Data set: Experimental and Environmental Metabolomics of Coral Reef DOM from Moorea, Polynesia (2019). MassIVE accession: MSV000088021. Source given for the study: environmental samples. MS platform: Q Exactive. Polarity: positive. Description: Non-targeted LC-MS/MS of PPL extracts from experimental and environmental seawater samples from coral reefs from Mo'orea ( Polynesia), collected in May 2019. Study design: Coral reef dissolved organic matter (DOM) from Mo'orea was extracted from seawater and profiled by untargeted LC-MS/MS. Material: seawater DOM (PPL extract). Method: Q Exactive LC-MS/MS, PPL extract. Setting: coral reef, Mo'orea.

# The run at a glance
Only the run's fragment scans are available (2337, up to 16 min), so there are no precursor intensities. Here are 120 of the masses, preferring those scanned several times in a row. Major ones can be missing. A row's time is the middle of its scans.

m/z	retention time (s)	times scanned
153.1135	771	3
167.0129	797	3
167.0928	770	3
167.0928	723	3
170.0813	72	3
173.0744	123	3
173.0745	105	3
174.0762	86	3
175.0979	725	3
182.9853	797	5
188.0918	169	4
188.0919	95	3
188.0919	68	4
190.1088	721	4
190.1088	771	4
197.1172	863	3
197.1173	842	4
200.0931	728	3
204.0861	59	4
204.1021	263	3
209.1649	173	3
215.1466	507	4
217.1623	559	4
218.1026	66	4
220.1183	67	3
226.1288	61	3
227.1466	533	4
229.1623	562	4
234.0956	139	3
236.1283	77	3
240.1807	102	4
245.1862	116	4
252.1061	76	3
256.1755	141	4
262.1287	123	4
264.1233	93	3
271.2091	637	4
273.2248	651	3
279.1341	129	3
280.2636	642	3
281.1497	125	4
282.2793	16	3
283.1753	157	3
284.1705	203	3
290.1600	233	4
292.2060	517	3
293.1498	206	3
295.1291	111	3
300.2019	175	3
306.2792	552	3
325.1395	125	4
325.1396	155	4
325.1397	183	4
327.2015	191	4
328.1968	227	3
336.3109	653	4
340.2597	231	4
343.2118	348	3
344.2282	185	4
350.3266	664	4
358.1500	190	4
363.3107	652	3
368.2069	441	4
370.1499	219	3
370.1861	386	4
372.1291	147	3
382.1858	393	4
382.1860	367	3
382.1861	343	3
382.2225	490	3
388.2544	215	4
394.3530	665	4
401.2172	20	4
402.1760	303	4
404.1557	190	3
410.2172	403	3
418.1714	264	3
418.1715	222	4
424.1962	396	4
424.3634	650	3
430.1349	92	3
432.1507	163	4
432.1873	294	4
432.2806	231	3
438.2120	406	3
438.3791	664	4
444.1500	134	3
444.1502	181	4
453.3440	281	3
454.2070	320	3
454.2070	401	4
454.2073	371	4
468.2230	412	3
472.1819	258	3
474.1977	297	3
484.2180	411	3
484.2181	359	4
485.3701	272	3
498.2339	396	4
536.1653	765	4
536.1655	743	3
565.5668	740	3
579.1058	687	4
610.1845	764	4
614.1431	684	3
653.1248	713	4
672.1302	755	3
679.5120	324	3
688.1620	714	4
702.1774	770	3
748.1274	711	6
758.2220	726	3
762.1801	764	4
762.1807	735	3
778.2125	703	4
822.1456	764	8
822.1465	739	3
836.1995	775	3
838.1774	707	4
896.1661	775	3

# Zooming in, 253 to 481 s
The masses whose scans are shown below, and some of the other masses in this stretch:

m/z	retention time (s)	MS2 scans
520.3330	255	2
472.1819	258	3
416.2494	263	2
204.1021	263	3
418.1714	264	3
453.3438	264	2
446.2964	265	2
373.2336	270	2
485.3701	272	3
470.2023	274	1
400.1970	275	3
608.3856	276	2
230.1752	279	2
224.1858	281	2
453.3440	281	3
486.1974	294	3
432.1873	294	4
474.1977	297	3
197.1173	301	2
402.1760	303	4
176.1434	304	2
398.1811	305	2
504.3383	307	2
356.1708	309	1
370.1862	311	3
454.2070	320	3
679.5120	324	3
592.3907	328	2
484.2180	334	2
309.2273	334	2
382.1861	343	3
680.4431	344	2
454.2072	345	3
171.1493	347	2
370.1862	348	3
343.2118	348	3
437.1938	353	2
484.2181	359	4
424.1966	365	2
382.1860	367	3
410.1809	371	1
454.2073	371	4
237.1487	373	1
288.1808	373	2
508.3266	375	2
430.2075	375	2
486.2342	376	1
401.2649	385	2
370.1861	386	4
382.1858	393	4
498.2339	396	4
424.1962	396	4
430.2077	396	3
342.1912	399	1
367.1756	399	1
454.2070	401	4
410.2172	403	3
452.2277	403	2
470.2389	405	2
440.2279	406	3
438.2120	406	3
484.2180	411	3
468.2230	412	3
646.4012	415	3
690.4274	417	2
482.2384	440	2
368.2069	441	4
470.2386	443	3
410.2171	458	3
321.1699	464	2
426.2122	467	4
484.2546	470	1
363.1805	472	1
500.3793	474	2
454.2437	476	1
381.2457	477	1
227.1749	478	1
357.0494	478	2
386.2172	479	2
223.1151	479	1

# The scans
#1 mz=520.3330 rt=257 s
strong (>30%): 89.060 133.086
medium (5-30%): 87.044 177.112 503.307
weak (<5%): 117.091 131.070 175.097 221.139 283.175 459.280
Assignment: [M+NH4]+ of undecaethylene glycol (C22H46O12); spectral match. OCCOCCOCCOCCOCCOCCOCCOCCOCCOCCOCCO Stereochemistry is not determined. Belongs to Organooxygen compounds.
Peak formulas, by exact mass: 87.044 C4H7O2+; 89.060 C4H9O2+ (piece *CCOCCO); 131.070 C6H11O3+; 133.086 C6H13O3+ (piece *CCOCCOCCO); 175.097 C8H15O4+; 177.112 C8H17O4+ (piece *CCOCCOCCOCCO); 221.139 C10H21O5+ (piece *CCOCCOCCOCCOCCO); 503.307 C22H47O12+ (NH3 lost)

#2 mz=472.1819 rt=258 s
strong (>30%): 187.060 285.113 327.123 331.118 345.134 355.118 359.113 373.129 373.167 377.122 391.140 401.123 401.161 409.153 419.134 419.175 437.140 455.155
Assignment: Likely formula C21H26O11 ([M+NH4]+, ion C21H30NO11+).
Peak formulas, by exact mass: 187.060 C8H11O5+; 327.123 C19H19O5+; 331.118 C18H19O6+; 345.134 C19H21O6+; 355.118 C20H19O6+; 359.113 C19H19O7+; 373.129 C20H21O7+; 377.122 C19H21O8+; 391.140 C20H23O8+; 401.123 C21H21O8+; 419.134 C21H23O9+ (2 H2O + NH3 lost); 455.155 C21H27O11+ (NH3 lost)

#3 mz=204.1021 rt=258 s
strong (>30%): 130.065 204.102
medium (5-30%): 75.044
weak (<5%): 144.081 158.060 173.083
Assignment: Composition C12H14NO2+; not identified further.
Peak formulas, by exact mass: 75.044 C3H7O2+; 130.065 C9H8N+ (C3H6O2 lost); 204.102 C12H14NO2+ (precursor)

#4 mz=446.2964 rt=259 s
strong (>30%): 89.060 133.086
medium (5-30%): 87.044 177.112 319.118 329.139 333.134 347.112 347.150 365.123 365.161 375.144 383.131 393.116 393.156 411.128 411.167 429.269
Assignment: Likely formula C19H40O10 ([M+NH4]+, ion C19H44NO10+). Class: Organooxygen compounds. This scan alone may not settle the call.
Possible structures for C19H40O10 [M+NH4]+ (probability): nonaethylene glycol monomethyl ether, COCCOCCOCCOCCOCCOCCOCCOCCOCCO 0.37; something else 0.63
Peak formulas, by exact mass: 87.044 C4H7O2+; 89.060 C4H9O2+; 133.086 C6H13O3+; 177.112 C8H17O4+; 429.269 C19H41O10+ (NH3 lost)

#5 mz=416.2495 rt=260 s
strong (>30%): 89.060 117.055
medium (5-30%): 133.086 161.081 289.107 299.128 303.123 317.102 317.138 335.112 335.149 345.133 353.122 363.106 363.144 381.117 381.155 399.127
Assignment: Likely formula C17H34O10 ([M+NH4]+, ion C17H38NO10+). This scan alone may not settle the call.
Possible structures for C17H34O10 [M+NH4]+ (probability): COC(=O)COCCOCCOCCOCCOCCOCCOCCO 0.17; O=COCCOCCOCCOCCOCCOCCOCCOCCO (in silico) 0.08; O=C(O)CCOCCOCCOCCOCCOCCOCCOCCO 0.04; something else 0.71
Peak formulas, by exact mass: 89.060 C4H9O2+; 117.055 C5H9O3+; 133.086 C6H13O3+; 161.081 C7H13O4+

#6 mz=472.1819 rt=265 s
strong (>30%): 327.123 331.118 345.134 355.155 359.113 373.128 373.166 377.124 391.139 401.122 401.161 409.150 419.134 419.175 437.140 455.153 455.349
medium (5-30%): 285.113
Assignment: Likely formula C21H26O11 ([M+NH4]+, ion C21H30NO11+).
Peak formulas, by exact mass: 327.123 C19H19O5+; 331.118 C18H19O6+; 345.134 C19H21O6+; 359.113 C19H19O7+; 373.128 C20H21O7+; 377.124 C19H21O8+; 391.139 C20H23O8+; 401.122 C21H21O8+; 409.150 C20H25O9+ (CH5NO2 lost); 419.134 C21H23O9+ (2 H2O + NH3 lost)

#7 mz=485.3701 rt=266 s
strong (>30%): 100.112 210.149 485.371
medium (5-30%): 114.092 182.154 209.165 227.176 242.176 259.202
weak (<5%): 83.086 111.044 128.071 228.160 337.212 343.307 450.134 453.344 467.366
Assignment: Likely formula C25H48N4O5 ([M+H]+, ion C25H49N4O5+).
Peak formulas, by exact mass: 83.086 C6H11+; 100.112 C6H14N+; 111.044 C6H7O2+; 114.092 C6H12NO+; 128.071 C6H10NO2+; 182.154 C11H20NO+; 209.165 C12H21N2O+; 210.149 C12H20NO2+; 227.176 C12H23N2O2+; 228.160 C12H22NO3+; 242.176 C13H24NO3+; 259.202 C13H27N2O3+; 343.307 C18H39N4O2+; 453.344 C24H45N4O4+ (CH4O lost); 485.371 C25H49N4O5+ (precursor)

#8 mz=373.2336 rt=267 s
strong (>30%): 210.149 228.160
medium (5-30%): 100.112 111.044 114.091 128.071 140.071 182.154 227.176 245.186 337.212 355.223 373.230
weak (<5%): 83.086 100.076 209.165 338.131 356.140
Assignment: Tentatively O=C(O)CCCCC(=O)NCCCCCCNC(=O)CCCCC(=O)O or a related isomer (C18H32N2O6, [M+H]+). Class: Carboxylic acids and derivatives.
Possible structures for C18H32N2O6 [M+H]+ (probability): O=C(O)CCCCC(=O)NCCCCCCNC(=O)CCCCC(=O)O 0.25; something else 0.75
Peak formulas, by exact mass: 100.112 C6H14N+; 111.044 C6H7O2+; 114.091 C6H12NO+; 128.071 C6H10NO2+; 140.071 C7H10NO2+; 182.154 C11H20NO+; 210.149 C12H20NO2+; 227.176 C12H23N2O2+; 228.160 C12H22NO3+; 245.186 C12H25N2O3+; 337.212 C18H29N2O4+ (2 H2O lost); 355.223 C18H31N2O5+ (H2O lost); 373.230 C18H33N2O6+ (precursor)

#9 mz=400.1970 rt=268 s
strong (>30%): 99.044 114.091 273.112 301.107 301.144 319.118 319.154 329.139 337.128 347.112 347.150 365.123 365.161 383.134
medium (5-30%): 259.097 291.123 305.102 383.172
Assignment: Composition C19H30NO8+; not identified further.
Peak formulas, by exact mass: 99.044 C5H7O2+; 273.112 C16H17O4+; 291.123 C16H19O5+; 301.107 C17H17O5+; 301.144 C18H21O4+; 305.102 C16H17O6+; 319.118 C17H19O6+; 319.154 C18H23O5+; 329.139 C19H21O5+; 337.128 C17H21O7+; 347.150 C19H23O6+ (2 H2O + NH3 lost); 365.161 C19H25O7+ (H2O + NH3 lost)

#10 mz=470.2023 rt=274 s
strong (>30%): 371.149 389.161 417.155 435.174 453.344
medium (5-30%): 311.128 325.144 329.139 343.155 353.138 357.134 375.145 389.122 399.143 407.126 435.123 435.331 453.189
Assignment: Likely formula C22H28O10 ([M+NH4]+, ion C22H32NO10+).
Peak formulas, by exact mass: 311.128 C19H19O4+; 325.144 C20H21O4+; 329.139 C19H21O5+; 343.155 C20H23O5+; 353.138 C21H21O5+; 357.134 C20H21O6+; 371.149 C21H23O6+; 375.145 C20H23O7+; 389.122 C20H21O8+; 389.161 C21H25O7+; 399.143 C22H23O7+; 417.155 C22H25O8+ (2 H2O + NH3 lost)

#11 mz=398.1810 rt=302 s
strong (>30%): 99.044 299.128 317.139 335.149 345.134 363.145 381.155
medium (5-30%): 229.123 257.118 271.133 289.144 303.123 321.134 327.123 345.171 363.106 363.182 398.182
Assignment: Likely formula C19H24O8 ([M+NH4]+, ion C19H28NO8+).
Peak formulas, by exact mass: 99.044 C5H7O2+; 229.123 C15H17O2+; 257.118 C16H17O3+; 271.133 C17H19O3+; 289.144 C17H21O4+; 299.128 C18H19O4+; 303.123 C17H19O5+; 317.139 C18H21O5+; 321.134 C17H21O6+ (C2H7NO2 lost); 327.123 C19H19O5+; 335.149 C18H23O6+ (CH5NO2 lost); 345.134 C19H21O6+ (2 H2O + NH3 lost); 363.145 C19H23O7+ (H2O + NH3 lost); 381.155 C19H25O8+ (NH3 lost); 398.182 C19H28NO8+ (precursor)

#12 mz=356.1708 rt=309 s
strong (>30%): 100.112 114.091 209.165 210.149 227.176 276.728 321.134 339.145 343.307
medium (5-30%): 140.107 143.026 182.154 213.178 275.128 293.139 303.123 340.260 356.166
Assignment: Composition C17H26NO7+; not identified further.
Peak formulas, by exact mass: 182.154 C11H20NO+; 210.149 C12H20NO2+; 275.128 C16H19O4+; 293.139 C16H21O5+ (CH5NO2 lost); 303.123 C17H19O5+ (2 H2O + NH3 lost); 321.134 C17H21O6+ (H2O + NH3 lost); 339.145 C17H23O7+ (NH3 lost)

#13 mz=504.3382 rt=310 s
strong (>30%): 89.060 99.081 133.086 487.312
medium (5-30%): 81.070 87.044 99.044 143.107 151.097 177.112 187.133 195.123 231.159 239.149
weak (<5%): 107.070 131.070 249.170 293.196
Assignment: Likely formula C22H46O11 ([M+NH4]+, ion C22H50NO11+). Class: Organooxygen compounds.
Peak formulas, by exact mass: 81.070 C6H9+; 87.044 C4H7O2+; 89.060 C4H9O2+; 99.044 C5H7O2+; 99.081 C6H11O+; 107.070 C4H11O3+; 131.070 C6H11O3+; 133.086 C6H13O3+; 143.107 C8H15O2+; 151.097 C6H15O4+; 177.112 C8H17O4+; 187.133 C10H19O3+; 195.123 C8H19O5+; 231.159 C12H23O4+; 239.149 C10H23O6+; 249.170 C12H25O5+; 487.312 C22H47O11+ (NH3 lost)

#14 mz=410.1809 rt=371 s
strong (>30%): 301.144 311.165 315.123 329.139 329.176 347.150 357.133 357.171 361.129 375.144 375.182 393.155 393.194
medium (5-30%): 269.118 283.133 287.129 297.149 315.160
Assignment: Likely formula C20H24O8 ([M+NH4]+, ion C20H28NO8+).
Peak formulas, by exact mass: 269.118 C17H17O3+; 283.133 C18H19O3+; 287.129 C17H19O4+; 297.149 C19H21O3+; 301.144 C18H21O4+; 315.123 C18H19O5+; 315.160 C19H23O4+ (CH5NO4 lost); 329.139 C19H21O5+; 347.150 C19H23O6+ (CH5NO2 lost); 357.133 C20H21O6+ (2 H2O + NH3 lost); 361.129 C19H21O7+; 375.144 C20H23O7+ (H2O + NH3 lost); 393.155 C20H25O8+ (NH3 lost)

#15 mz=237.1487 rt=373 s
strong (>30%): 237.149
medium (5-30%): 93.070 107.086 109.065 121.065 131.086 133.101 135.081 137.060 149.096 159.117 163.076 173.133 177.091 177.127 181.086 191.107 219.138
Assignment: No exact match. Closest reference: Walleminone, C=C1CC(O)C(O)C(C)C(=O)CC2C1CC2(C)C ([M+H-H2O]+ 235.1693), shifted by +1.9793 (+O -CH2). Ion formula C14H21O3+. The link is tentative.
Peak formulas, by exact mass: 93.070 C7H9+; 107.086 C8H11+; 109.065 C7H9O+; 121.065 C8H9O+; 131.086 C10H11+; 133.101 C10H13+; 135.081 C9H11O+; 137.060 C8H9O2+; 149.096 C10H13O+ (C4H8O2 lost); 159.117 C12H15+ (C2H6O3 lost); 163.076 C10H11O2+ (C4H10O lost); 173.133 C13H17+ (CH2O2 + H2O lost); 177.091 C11H13O2+ (C3H8O lost); 177.127 C12H17O+ (C2H4O2 lost); 181.086 C10H13O3+ (C4H8 lost); 219.138 C14H19O2+ (H2O lost); 237.149 C14H21O3+ (precursor)

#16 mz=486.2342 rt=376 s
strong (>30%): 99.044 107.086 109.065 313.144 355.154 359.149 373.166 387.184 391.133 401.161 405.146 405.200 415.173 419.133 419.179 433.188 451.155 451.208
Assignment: Composition C23H36NO10+; not identified further.
Peak formulas, by exact mass: 99.044 C5H7O2+; 107.086 C8H11+; 109.065 C7H9O+; 355.154 C21H23O5+; 359.149 C20H23O6+; 373.166 C21H25O6+; 401.161 C22H25O7+; 405.200 C18H31NO9+•; 419.179 C18H29NO10+•; 433.188 C23H29O8+ (2 H2O + NH3 lost)

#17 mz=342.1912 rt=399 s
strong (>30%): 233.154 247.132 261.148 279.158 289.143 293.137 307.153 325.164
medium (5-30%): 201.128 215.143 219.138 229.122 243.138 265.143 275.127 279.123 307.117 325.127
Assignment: Likely formula C17H24O6 ([M+NH4]+, ion C17H28NO6+).
Peak formulas, by exact mass: 201.128 C14H17O+; 215.143 C15H19O+; 219.138 C14H19O2+; 229.122 C15H17O2+; 233.154 C15H21O2+; 243.138 C16H19O2+; 247.132 C15H19O3+; 261.148 C16H21O3+; 265.143 C15H21O4+ (C2H7NO2 lost); 275.127 C16H19O4+; 279.123 C15H19O5+; 279.158 C16H23O4+ (CH5NO2 lost); 289.143 C17H21O4+ (2 H2O + NH3 lost); 293.137 C16H21O5+; 307.153 C17H23O5+ (H2O + NH3 lost); 325.164 C17H25O6+ (NH3 lost)

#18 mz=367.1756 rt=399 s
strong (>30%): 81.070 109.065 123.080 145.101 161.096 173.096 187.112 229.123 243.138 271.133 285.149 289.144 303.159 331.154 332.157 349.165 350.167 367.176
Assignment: Likely formula C19H26O7 ([M+H]+, ion C19H27O7+).
Peak formulas, by exact mass: 81.070 C6H9+; 109.065 C7H9O+; 123.080 C8H11O+; 145.101 C11H13+; 161.096 C11H13O+; 173.096 C12H13O+; 187.112 C13H15O+; 229.123 C15H17O2+; 243.138 C16H19O2+; 271.133 C17H19O3+; 285.149 C18H21O3+; 289.144 C17H21O4+ (C2H6O3 lost); 303.159 C18H23O4+ (CH2O2 + H2O lost); 331.154 C19H23O5+ (2 H2O lost); 349.165 C19H25O6+ (H2O lost); 367.176 C19H27O7+ (precursor)

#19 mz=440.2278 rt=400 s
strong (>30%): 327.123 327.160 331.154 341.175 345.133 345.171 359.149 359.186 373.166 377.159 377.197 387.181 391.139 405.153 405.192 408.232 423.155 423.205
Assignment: Likely formula C22H30O8 ([M+NH4]+, ion C22H34NO8+).
Peak formulas, by exact mass: 327.123 C19H19O5+; 327.160 C20H23O4+; 331.154 C19H23O5+; 341.175 C21H25O4+; 345.133 C19H21O6+; 345.171 C20H25O5+; 359.149 C20H23O6+; 359.186 C21H27O5+; 373.166 C21H25O6+; 377.159 C20H25O7+; 377.197 C21H29O6+ (CH5NO2 lost); 387.181 C22H27O6+ (2 H2O + NH3 lost); 405.192 C22H29O7+ (H2O + NH3 lost)

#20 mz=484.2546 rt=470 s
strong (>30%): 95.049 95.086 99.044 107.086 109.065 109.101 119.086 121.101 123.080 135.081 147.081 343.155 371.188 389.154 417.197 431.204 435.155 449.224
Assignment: Composition C24H38NO9+; not identified further.
Peak formulas, by exact mass: 95.049 C6H7O+; 95.086 C7H11+; 99.044 C5H7O2+; 107.086 C8H11+; 109.065 C7H9O+; 109.101 C8H13+; 119.086 C9H11+; 121.101 C9H13+; 123.080 C8H11O+; 135.081 C9H11O+; 147.081 C10H11O+

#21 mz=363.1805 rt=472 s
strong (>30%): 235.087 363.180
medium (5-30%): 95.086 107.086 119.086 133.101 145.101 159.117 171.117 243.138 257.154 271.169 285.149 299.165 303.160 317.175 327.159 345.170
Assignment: Likely formula C20H26O6 ([M+H]+, ion C20H27O6+).
Peak formulas, by exact mass: 95.086 C7H11+; 107.086 C8H11+; 119.086 C9H11+; 133.101 C10H13+; 145.101 C11H13+; 159.117 C12H15+; 171.117 C13H15+; 243.138 C16H19O2+; 257.154 C17H21O2+; 271.169 C18H23O2+ (C2H4O4 lost); 285.149 C18H21O3+ (C2H6O3 lost); 299.165 C19H23O3+ (CH2O2 + H2O lost); 303.160 C18H23O4+ (C2H4O2 lost); 317.175 C19H25O4+ (CH2O2 lost); 327.159 C20H23O4+ (2 H2O lost); 345.170 C20H25O5+ (H2O lost); 363.180 C20H27O6+ (precursor)

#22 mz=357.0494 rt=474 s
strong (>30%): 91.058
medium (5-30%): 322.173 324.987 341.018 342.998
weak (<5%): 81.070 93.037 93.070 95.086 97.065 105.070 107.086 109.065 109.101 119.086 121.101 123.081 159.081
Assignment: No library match. Formula candidates: C15H18ClN2O2S2+ 0.08.

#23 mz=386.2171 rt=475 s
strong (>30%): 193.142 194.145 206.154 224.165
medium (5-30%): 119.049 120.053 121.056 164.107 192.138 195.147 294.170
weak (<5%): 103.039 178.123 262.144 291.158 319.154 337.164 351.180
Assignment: Likely formula C19H31NO7 ([M+H]+, ion C19H32NO7+). This scan alone may not settle the call.
Peak formulas, by exact mass: 103.039 C4H7O3+; 119.049 C8H7O+; 164.107 C10H14NO+; 192.138 C12H18NO+; 206.154 C13H20NO+; 224.165 C13H22NO2+; 294.170 C16H24NO4+ (C3H8O3 lost)

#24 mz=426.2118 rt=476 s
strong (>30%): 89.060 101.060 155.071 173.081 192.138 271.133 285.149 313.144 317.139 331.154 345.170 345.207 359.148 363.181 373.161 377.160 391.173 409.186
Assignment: Composition C21H32NO8+; not identified further.
Peak formulas, by exact mass: 89.060 C4H9O2+; 101.060 C5H9O2+; 155.071 C8H11O3+; 173.081 C8H13O4+; 192.138 C12H18NO+; 285.149 C18H21O3+; 313.144 C19H21O4+; 317.139 C18H21O5+; 331.154 C19H23O5+; 345.170 C20H25O5+; 359.148 C20H23O6+; 363.181 C20H27O6+ (CH5NO2 lost); 377.160 C20H25O7+; 409.186 C21H29O8+ (NH3 lost)

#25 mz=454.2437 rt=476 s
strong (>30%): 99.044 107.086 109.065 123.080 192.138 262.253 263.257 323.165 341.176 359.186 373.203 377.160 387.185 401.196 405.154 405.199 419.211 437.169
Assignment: Composition C23H36NO8+; not identified further.
Peak formulas, by exact mass: 99.044 C5H7O2+; 107.086 C8H11+; 109.065 C7H9O+; 123.080 C8H11O+; 192.138 C12H18NO+; 262.253 C18H32N+; 323.165 C21H23O3+; 341.176 C21H25O4+; 359.186 C21H27O5+; 377.160 C20H25O7+; 401.196 C23H29O6+ (2 H2O + NH3 lost)

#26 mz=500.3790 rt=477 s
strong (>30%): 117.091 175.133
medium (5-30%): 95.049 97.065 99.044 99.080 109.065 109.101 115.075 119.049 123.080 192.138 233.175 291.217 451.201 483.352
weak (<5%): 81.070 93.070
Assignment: [M+NH4]+ of C24H50O9, probably PPG (8), CC(O)COC(C)COC(C)COC(C)COC(C)COC(C)COC(C)COC(C)CO. Class: Organooxygen compounds.
Possible structures for C24H50O9 [M+NH4]+ (probability): PPG (8), CC(O)COC(C)COC(C)COC(C)COC(C)COC(C)COC(C)COC(C)CO 0.71; OCCCOCCCOCCCOCCCOCCCOCCCOCCCOCCCO 0.05; CC(O)COC(C)COC(C)COC(C)COCC(C)OCC(C)OCC(C)OCC(C)O 0.04; something else 0.20
Peak formulas, by exact mass: 81.070 C6H9+; 93.070 C7H9+; 95.049 C6H7O+; 97.065 C6H9O+; 99.044 C5H7O2+; 99.080 C6H11O+; 109.065 C7H9O+; 109.101 C8H13+; 115.075 C6H11O2+; 117.091 C6H13O2+; 119.049 C8H7O+; 123.080 C8H11O+; 175.133 C9H19O3+; 192.138 C12H18NO+; 233.175 C12H25O4+; 483.352 C24H51O9+ (NH3 lost)

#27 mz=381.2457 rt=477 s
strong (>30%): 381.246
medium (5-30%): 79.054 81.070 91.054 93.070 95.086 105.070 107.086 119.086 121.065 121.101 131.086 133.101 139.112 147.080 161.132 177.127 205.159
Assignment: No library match. Formula candidates: C22H37O3S+ 0.54. Under C22H37O3S+: fragments: 205.159 C14H21O+, 177.127 C12H17O+, 161.132 C12H17+, 147.080 C10H11O+, 139.112 C9H15O+, 133.101 C10H13+, 131.086 C10H11+, 121.101 C9H13+, 121.065 C8H9O+, 119.086 C9H11+, 107.086 C8H11+, 105.070 C8H9+, 95.086 C7H11+, 93.070 C7H9+, 91.054 C7H7+, 81.070 C6H9+, 79.054 C6H7+.

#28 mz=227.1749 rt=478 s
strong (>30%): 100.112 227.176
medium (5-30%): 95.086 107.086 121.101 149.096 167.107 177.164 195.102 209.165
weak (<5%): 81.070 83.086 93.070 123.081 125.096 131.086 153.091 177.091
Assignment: Likely formula C12H22N2O2 ([M+H]+, ion C12H23N2O2+).
Peak formulas, by exact mass: 81.070 C6H9+; 83.086 C6H11+; 93.070 C7H9+; 95.086 C7H11+; 100.112 C6H14N+; 107.086 C8H11+; 121.101 C9H13+; 149.096 C10H13O+; 153.091 C9H13O2+ (C3H10N2 lost); 167.107 C10H15O2+ (C2H8N2 lost); 209.165 C12H21N2O+ (H2O lost); 227.176 C12H23N2O2+ (precursor)

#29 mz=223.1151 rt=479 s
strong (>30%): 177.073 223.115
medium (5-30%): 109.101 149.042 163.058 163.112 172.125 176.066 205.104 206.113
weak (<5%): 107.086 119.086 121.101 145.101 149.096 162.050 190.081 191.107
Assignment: Likely formula C13H18OS ([M+H]+, ion C13H19OS+).
Peak formulas, by exact mass: 107.086 C8H11+; 109.101 C8H13+; 119.086 C9H11+; 121.101 C9H13+; 145.101 C11H13+ (C2H6OS lost); 149.042 C9H9S+ (C4H10O lost); 149.096 C10H13O+ (C3H6S lost); 163.058 C10H11S+ (C3H8O lost); 163.112 C11H15O+ (C2H4S lost); 172.125 C13H16+•; 176.066 C11H12S+•; 177.073 C11H13S+ (C2H6O lost); 205.104 C13H17S+ (H2O lost); 223.115 C13H19OS+ (precursor)

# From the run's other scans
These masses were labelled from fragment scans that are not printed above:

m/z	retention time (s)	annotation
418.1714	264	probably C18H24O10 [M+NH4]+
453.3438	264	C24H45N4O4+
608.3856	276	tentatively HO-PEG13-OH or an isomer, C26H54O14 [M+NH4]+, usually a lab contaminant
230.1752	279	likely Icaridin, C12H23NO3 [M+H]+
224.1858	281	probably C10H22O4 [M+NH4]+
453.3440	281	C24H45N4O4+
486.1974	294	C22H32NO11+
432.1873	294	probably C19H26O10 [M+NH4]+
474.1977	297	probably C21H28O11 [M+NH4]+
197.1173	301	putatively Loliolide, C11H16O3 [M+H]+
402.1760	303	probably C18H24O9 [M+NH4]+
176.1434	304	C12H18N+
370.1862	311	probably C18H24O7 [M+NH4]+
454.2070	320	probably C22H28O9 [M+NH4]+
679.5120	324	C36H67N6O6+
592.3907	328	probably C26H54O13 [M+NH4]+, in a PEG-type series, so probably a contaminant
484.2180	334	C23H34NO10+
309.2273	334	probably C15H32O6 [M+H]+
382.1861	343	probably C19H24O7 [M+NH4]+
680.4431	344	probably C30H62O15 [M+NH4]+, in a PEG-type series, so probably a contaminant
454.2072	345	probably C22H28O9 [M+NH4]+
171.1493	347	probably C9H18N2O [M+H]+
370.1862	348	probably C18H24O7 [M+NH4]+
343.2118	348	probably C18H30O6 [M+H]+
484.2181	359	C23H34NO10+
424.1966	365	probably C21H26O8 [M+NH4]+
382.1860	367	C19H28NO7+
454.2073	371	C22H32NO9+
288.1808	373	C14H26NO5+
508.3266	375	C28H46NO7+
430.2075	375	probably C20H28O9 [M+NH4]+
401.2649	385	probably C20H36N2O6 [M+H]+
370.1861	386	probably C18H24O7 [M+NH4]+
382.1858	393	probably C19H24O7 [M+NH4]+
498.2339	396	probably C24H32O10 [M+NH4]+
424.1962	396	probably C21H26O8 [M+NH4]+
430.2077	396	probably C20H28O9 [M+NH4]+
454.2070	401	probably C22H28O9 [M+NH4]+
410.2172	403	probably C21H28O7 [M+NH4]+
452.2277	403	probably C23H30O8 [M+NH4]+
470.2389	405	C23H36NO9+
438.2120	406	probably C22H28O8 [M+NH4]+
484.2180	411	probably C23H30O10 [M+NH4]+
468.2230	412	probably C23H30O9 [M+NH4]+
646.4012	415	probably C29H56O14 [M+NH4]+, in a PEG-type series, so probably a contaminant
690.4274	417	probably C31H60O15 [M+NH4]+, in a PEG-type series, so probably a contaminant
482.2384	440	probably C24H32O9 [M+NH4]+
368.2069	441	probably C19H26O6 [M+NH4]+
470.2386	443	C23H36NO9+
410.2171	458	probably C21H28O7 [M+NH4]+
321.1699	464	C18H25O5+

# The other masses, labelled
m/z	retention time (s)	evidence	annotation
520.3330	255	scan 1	putatively undecaethylene glycol, C22H46O12 [M+NH4]+, usually a lab contaminant
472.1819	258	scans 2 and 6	probably C21H26O11 [M+NH4]+
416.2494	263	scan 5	probably C17H34O10 [M+NH4]+
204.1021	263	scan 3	C12H14NO2+
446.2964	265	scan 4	probably C19H40O10 [M+NH4]+
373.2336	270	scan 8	tentatively O=C(O)CCCCC(=O)NCCCCCCNC(=O)CCCCC(=O)O or an isomer, C18H32N2O6 [M+H]+, usually a lab contaminant
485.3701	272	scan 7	probably C25H48N4O5 [M+H]+
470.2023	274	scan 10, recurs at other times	probably C22H28O10 [M+NH4]+ (perhaps background, or a peak's tail)
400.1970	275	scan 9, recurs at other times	C19H30NO8+ (perhaps background, or a peak's tail)
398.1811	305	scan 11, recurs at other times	probably C19H24O8 [M+NH4]+ (perhaps background, or a peak's tail)
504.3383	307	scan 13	probably C22H46O11 [M+NH4]+, in a PEG-type series, so probably a contaminant
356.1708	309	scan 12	C17H26NO7+
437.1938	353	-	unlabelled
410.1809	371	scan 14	probably C20H24O8 [M+NH4]+
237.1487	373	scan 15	C14H21O3+
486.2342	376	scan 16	C23H36NO10+
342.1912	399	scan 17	probably C17H24O6 [M+NH4]+
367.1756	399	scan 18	probably C19H26O7 [M+H]+
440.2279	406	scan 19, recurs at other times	probably C22H30O8 [M+NH4]+ (perhaps background, or a peak's tail)
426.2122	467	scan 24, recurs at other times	C21H32NO8+ (perhaps background, or a peak's tail)
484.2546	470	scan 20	C24H38NO9+
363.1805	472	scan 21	probably C20H26O6 [M+H]+
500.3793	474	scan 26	likely PPG (8), C24H50O9 [M+NH4]+, usually a lab contaminant
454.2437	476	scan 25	C23H36NO8+
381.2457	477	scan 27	unlabelled
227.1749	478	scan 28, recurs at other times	probably C12H22N2O2 [M+H]+ (perhaps background, or a peak's tail)
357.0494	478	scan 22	unlabelled
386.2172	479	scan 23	probably C19H31NO7 [M+H]+
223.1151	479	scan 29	probably C13H18OS [M+H]+